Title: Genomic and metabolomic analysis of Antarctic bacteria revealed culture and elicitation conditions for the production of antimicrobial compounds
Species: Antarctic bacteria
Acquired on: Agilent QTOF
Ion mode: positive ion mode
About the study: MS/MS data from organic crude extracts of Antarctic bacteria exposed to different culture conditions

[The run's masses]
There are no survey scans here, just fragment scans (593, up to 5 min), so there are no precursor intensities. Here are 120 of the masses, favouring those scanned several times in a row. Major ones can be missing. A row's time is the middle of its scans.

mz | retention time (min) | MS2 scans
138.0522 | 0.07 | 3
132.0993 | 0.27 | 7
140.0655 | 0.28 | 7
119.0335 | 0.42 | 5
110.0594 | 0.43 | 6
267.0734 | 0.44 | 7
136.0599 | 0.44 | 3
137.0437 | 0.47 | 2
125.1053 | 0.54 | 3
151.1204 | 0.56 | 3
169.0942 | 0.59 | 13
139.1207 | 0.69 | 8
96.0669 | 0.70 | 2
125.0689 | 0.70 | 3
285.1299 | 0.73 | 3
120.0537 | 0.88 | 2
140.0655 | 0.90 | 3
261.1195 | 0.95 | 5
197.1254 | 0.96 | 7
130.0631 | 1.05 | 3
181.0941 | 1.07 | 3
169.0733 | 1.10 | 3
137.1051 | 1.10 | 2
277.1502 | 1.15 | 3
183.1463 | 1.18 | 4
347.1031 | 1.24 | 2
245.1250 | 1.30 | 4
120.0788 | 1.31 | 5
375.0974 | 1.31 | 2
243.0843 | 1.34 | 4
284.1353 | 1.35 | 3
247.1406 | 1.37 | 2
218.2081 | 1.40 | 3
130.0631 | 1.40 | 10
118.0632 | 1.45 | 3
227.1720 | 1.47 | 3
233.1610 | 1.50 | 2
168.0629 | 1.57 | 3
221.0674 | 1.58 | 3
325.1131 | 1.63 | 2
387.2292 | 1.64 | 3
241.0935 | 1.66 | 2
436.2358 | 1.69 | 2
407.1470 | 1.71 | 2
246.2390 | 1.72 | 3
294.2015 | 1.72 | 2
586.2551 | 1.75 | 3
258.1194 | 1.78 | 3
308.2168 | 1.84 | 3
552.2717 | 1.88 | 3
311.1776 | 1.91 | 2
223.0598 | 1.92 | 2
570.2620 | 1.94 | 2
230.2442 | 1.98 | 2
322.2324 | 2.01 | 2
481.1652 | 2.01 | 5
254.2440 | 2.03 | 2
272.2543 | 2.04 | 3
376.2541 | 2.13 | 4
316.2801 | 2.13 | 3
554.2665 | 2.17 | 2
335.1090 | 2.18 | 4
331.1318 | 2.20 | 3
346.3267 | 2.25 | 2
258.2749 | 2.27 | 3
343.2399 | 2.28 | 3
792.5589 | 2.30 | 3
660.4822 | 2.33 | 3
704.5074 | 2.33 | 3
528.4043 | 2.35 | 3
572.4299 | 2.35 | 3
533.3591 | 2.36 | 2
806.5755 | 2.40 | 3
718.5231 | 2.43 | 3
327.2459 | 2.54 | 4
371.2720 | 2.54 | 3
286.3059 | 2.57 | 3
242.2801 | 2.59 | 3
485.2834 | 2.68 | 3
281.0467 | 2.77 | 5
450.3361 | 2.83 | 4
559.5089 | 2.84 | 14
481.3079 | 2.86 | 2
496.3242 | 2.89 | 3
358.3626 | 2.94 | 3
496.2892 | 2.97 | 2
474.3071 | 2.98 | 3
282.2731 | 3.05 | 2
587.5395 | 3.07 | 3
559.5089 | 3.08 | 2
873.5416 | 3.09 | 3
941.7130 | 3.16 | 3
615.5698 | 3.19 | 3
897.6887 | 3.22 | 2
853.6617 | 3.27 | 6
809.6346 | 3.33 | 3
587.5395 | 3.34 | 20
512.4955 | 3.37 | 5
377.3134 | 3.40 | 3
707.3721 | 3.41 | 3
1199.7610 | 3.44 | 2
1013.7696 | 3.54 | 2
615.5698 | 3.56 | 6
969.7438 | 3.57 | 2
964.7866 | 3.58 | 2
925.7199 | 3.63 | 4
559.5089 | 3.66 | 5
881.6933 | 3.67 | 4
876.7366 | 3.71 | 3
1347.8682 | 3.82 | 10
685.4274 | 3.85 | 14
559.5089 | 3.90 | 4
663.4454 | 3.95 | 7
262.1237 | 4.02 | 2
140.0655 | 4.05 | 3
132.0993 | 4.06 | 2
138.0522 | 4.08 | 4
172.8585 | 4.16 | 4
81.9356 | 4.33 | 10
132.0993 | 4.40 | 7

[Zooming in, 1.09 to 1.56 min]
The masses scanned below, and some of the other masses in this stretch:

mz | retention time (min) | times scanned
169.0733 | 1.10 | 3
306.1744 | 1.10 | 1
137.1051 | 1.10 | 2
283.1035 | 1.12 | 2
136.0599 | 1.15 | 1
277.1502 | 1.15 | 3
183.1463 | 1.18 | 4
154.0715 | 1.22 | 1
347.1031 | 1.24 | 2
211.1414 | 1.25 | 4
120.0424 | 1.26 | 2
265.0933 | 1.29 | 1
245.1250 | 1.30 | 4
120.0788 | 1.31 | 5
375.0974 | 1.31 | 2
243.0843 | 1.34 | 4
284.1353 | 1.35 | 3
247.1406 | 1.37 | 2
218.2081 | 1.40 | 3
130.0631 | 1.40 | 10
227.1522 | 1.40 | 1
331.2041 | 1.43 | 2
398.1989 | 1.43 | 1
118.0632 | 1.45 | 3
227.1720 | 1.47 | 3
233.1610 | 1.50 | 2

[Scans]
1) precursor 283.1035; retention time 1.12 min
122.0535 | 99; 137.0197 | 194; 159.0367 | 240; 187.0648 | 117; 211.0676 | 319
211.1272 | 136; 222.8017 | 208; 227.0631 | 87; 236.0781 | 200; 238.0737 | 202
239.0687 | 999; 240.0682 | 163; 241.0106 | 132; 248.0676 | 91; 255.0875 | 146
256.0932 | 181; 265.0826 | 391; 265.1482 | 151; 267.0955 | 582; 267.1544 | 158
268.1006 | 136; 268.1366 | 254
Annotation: Tentative composition C16H15N2O3+. A better scan would help confirm this.

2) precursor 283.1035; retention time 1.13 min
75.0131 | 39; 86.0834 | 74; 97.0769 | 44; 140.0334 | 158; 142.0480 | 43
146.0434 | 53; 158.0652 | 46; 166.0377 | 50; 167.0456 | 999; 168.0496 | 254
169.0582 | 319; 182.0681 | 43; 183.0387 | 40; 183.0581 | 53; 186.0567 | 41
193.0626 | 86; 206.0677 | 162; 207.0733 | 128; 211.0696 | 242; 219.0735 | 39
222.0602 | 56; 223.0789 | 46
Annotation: Tentative composition C16H15N2O3+. A better scan would help confirm this.
Assigned peaks:
193.0626 C14H9O+ (C2H6N2O2 lost)
167.0456 C7H7N2O3+ (C9H8 lost)
142.0480 C6H8NO3+ (C10H7N lost)
140.0334 C6H6NO3+ (C10H9N lost)
97.0769 C5H9N2+ (C11H6O3 lost)

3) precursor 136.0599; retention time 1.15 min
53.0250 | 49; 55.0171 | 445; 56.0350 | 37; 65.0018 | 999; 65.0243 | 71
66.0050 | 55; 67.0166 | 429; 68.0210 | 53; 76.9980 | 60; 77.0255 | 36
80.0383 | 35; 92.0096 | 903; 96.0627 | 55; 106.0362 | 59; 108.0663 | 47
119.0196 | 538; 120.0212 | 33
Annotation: Tentative composition C5H6N5+. A better scan would help confirm this. Much of the strong signal is not assigned to this ion.

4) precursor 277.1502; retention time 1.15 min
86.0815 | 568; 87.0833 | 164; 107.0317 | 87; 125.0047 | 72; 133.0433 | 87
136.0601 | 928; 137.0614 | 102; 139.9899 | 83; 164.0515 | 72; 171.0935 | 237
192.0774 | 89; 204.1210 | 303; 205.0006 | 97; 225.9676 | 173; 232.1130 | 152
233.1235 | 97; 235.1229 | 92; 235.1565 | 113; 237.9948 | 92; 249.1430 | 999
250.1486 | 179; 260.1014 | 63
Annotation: Composition C13H22N2NaO3+; not identified further. Another ion of the same compound would help confirm this.

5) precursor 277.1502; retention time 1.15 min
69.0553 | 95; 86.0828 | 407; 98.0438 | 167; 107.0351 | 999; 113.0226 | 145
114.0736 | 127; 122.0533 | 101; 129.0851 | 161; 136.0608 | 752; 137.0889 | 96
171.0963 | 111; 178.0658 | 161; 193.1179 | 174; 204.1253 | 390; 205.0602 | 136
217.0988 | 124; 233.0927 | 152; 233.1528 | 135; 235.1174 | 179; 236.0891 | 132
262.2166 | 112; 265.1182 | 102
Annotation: Tentative composition C13H22N2NaO3+. Another ion of the same compound would help confirm this.
Assigned peaks:
193.1179 C10H18NaO2+ (C3H4N2O lost)
113.0226 C5H5O3+ (C8H17N2Na lost)

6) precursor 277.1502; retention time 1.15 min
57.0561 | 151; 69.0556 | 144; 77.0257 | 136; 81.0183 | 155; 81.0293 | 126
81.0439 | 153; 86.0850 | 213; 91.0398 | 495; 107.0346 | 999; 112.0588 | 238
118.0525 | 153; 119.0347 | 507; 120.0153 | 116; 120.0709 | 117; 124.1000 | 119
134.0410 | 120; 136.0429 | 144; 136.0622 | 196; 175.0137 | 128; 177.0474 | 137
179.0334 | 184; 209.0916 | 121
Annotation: Tentative composition C13H22N2NaO3+. Another ion of the same compound would help confirm this.
Assigned peaks:
91.0398 C3H7O3+ (C10H15N2Na lost)
81.0439 C4H5N2+ (C9H17NaO3 lost)

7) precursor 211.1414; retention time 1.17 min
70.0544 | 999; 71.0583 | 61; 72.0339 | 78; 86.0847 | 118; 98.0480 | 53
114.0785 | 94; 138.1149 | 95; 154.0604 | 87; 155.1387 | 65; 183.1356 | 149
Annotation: Tentative composition C11H19N2O2+. A better scan would help confirm this. Much of the strong signal is not assigned to this ion.

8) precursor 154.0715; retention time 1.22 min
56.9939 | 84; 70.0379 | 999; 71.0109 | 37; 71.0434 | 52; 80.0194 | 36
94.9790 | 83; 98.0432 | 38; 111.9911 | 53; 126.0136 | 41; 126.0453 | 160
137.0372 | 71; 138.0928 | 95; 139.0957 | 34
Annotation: Tentative composition C5H8N5O+. A better scan would help confirm this.

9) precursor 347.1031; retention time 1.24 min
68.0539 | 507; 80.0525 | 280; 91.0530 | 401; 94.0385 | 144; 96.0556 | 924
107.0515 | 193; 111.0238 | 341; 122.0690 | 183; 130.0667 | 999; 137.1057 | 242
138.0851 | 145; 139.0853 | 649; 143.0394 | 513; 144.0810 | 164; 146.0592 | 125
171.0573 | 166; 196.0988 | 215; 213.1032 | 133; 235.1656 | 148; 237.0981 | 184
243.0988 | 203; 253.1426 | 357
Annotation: Tentative composition C20H16ClN4+. A better scan would help confirm this. Much of the strong signal is not assigned to this ion.

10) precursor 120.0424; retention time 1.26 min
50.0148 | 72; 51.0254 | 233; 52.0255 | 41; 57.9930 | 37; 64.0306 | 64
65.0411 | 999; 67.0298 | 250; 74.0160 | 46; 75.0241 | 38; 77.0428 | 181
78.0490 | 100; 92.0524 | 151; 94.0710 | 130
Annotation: Tentative composition C5H7NNaO+. Another ion of the same compound would help confirm this. Much of the strong signal is not assigned to this ion.

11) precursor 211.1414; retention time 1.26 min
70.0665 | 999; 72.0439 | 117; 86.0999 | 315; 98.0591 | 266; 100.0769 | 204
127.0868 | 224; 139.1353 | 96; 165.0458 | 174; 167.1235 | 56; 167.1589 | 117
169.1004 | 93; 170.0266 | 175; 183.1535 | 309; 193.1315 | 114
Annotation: Neutral losses: H2O to 193.1315. Fragments with one fitting formula: 100.0769 C5H10NO+, 72.0439 C3H6NO+, 70.0665 C4H8N+. Often a marker: 70.0665 (proline immonium); isomers are possible.

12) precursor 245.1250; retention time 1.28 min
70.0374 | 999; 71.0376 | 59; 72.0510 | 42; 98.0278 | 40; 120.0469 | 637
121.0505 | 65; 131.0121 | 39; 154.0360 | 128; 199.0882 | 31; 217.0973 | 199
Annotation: Tentative composition C14H17N2O2+. A better scan would help confirm this.

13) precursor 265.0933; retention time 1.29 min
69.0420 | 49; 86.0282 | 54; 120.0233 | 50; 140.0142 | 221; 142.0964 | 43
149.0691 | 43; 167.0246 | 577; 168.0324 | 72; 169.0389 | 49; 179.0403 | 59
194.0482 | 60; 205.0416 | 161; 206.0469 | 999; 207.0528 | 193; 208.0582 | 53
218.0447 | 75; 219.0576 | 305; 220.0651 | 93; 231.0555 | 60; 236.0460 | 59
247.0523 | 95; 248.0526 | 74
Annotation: Ion C16H13N2O2+, likely [M+H]+ of C16H12N2O2; structure open. A better scan would help confirm this.
Assigned peaks:
149.0691 C8H9N2O+ (C8H4O lost)
Ranked candidates for C16H12N2O2 [M+H]+:
Perlolyrine, OCc1ccc(-c2nccc3c2[nH]c2ccccc23)o1: 0.52
something else: 0.48

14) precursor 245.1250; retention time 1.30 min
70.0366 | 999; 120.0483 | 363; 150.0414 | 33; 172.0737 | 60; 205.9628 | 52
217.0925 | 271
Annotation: Tentative composition C14H17N2O2+. A better scan would help confirm this.

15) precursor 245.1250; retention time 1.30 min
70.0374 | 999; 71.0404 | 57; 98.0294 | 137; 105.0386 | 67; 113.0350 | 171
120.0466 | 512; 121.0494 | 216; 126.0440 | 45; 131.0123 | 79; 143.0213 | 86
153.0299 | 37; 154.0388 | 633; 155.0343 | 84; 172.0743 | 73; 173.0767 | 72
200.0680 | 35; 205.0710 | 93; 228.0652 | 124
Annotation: Tentative composition C14H17N2O2+. A better scan would help confirm this. Much of the strong signal is not assigned to this ion.

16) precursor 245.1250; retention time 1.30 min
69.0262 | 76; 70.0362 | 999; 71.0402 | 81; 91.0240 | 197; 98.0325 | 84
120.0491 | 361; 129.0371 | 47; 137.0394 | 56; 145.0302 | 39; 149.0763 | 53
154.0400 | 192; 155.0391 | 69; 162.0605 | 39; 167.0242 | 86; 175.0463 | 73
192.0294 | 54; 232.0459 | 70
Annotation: Tentative composition C14H17N2O2+. A better scan would help confirm this. Much of the strong signal is not assigned to this ion.

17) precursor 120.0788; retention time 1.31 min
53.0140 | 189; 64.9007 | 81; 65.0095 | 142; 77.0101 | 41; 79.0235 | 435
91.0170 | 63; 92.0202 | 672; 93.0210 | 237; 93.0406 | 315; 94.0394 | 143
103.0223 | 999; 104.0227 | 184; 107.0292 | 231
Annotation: Tentative composition C6H11NNa+. Another ion of the same compound would help confirm this. Much of the strong signal is not assigned to this ion.

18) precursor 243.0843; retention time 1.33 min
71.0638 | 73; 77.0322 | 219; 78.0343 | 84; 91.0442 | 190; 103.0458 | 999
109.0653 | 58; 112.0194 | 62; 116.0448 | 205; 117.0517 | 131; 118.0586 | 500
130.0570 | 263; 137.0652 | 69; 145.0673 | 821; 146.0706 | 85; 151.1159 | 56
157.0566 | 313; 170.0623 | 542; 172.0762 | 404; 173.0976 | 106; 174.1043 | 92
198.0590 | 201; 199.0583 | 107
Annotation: Composition C12H11N4O2+; not identified further. A better scan would help confirm this. Much of the strong signal is not assigned to this ion.

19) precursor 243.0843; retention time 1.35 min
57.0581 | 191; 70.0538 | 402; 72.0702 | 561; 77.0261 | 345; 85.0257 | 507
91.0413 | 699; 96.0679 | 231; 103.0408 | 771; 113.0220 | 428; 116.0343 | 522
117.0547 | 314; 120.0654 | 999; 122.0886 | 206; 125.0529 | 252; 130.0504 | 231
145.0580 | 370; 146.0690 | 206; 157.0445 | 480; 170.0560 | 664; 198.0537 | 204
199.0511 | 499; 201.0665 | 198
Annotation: Tentative composition C12H11N4O2+. A better scan would help confirm this.

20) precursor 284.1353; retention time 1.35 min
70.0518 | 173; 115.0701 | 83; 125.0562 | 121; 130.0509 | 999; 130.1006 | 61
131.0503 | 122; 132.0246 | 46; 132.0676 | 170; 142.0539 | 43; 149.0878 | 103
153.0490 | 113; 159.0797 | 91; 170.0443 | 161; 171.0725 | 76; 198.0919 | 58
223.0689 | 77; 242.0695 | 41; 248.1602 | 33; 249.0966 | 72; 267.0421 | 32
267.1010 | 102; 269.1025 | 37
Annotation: Ion C16H18N3O2+, likely [M+H]+ of C16H17N3O2; structure open. A better scan would help confirm this.
Assigned peaks:
198.0919 C13H12NO+ (C3H6N2O lost)
159.0797 C11H11O+ (C5H7N3O lost)
131.0503 C9H7O+ (C7H11N3O lost)
Ranked candidates for C16H17N3O2 [M+H]+:
cyclo(L-Trp-L-Pro), O=C1NC(Cc2c[nH]c3ccccc23)C(=O)N2CCCC12: 0.26
something else: 0.74

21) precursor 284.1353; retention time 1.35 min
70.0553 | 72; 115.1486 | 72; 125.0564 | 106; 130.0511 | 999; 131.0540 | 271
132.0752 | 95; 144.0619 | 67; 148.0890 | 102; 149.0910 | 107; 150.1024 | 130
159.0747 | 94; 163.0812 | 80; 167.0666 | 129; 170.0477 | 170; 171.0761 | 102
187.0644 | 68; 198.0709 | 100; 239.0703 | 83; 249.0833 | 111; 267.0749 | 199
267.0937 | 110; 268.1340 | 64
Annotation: Ion C16H18N3O2+, likely [M+H]+ of C16H17N3O2; structure open. A better scan would help confirm this.
Assigned peaks:
150.1024 C8H12N3+ (C8H6O2 lost)
132.0752 C4H10N3O2+ (C12H8 lost)
Ranked candidates for C16H17N3O2 [M+H]+:
cyclo(L-Trp-L-Pro), O=C1NC(Cc2c[nH]c3ccccc23)C(=O)N2CCCC12: 0.26
something else: 0.74

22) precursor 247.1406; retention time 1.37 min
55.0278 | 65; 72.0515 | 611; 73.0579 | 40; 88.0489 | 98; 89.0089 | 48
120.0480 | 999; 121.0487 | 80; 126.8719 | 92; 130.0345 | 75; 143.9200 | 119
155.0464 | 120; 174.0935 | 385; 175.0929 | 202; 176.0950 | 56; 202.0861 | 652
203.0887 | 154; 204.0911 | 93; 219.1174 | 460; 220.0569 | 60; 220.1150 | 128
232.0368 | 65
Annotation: Tentative composition C14H19N2O2+. A better scan would help confirm this.

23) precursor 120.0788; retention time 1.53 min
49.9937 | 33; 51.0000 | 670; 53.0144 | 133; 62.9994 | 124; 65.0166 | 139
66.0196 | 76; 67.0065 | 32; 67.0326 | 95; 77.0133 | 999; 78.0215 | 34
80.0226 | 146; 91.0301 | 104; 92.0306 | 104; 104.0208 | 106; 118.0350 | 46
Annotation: Not annotated.

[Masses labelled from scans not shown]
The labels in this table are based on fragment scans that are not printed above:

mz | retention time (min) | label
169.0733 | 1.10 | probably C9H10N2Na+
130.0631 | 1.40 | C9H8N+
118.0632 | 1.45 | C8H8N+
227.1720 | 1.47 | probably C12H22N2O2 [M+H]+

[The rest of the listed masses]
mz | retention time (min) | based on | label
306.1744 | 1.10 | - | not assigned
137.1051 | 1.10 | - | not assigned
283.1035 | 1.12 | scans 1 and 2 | tentatively C16H15N2O3+
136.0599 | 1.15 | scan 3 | tentatively C5H6N5+ (the spectrum may be mixed)
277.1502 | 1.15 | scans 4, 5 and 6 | probably C13H22N2NaO3+
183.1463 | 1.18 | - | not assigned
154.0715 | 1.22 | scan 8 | tentatively C5H8N5O+
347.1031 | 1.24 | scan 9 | tentatively C20H16ClN4+ (the spectrum may be mixed)
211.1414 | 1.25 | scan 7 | tentatively C11H19N2O2+ (the spectrum may be mixed)
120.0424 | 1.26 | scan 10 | tentatively C5H7NNaO+ (the spectrum may be mixed)
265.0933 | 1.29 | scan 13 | probably C16H12N2O2 [M+H]+
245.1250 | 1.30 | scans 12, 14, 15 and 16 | tentatively C14H17N2O2+
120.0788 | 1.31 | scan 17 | tentatively C6H11NNa+ (the spectrum may be mixed)
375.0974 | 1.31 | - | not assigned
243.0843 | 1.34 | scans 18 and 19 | probably C12H11N4O2+ (the spectrum may be mixed)
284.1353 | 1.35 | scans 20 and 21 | probably C16H17N3O2 [M+H]+
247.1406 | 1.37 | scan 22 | tentatively C14H19N2O2+
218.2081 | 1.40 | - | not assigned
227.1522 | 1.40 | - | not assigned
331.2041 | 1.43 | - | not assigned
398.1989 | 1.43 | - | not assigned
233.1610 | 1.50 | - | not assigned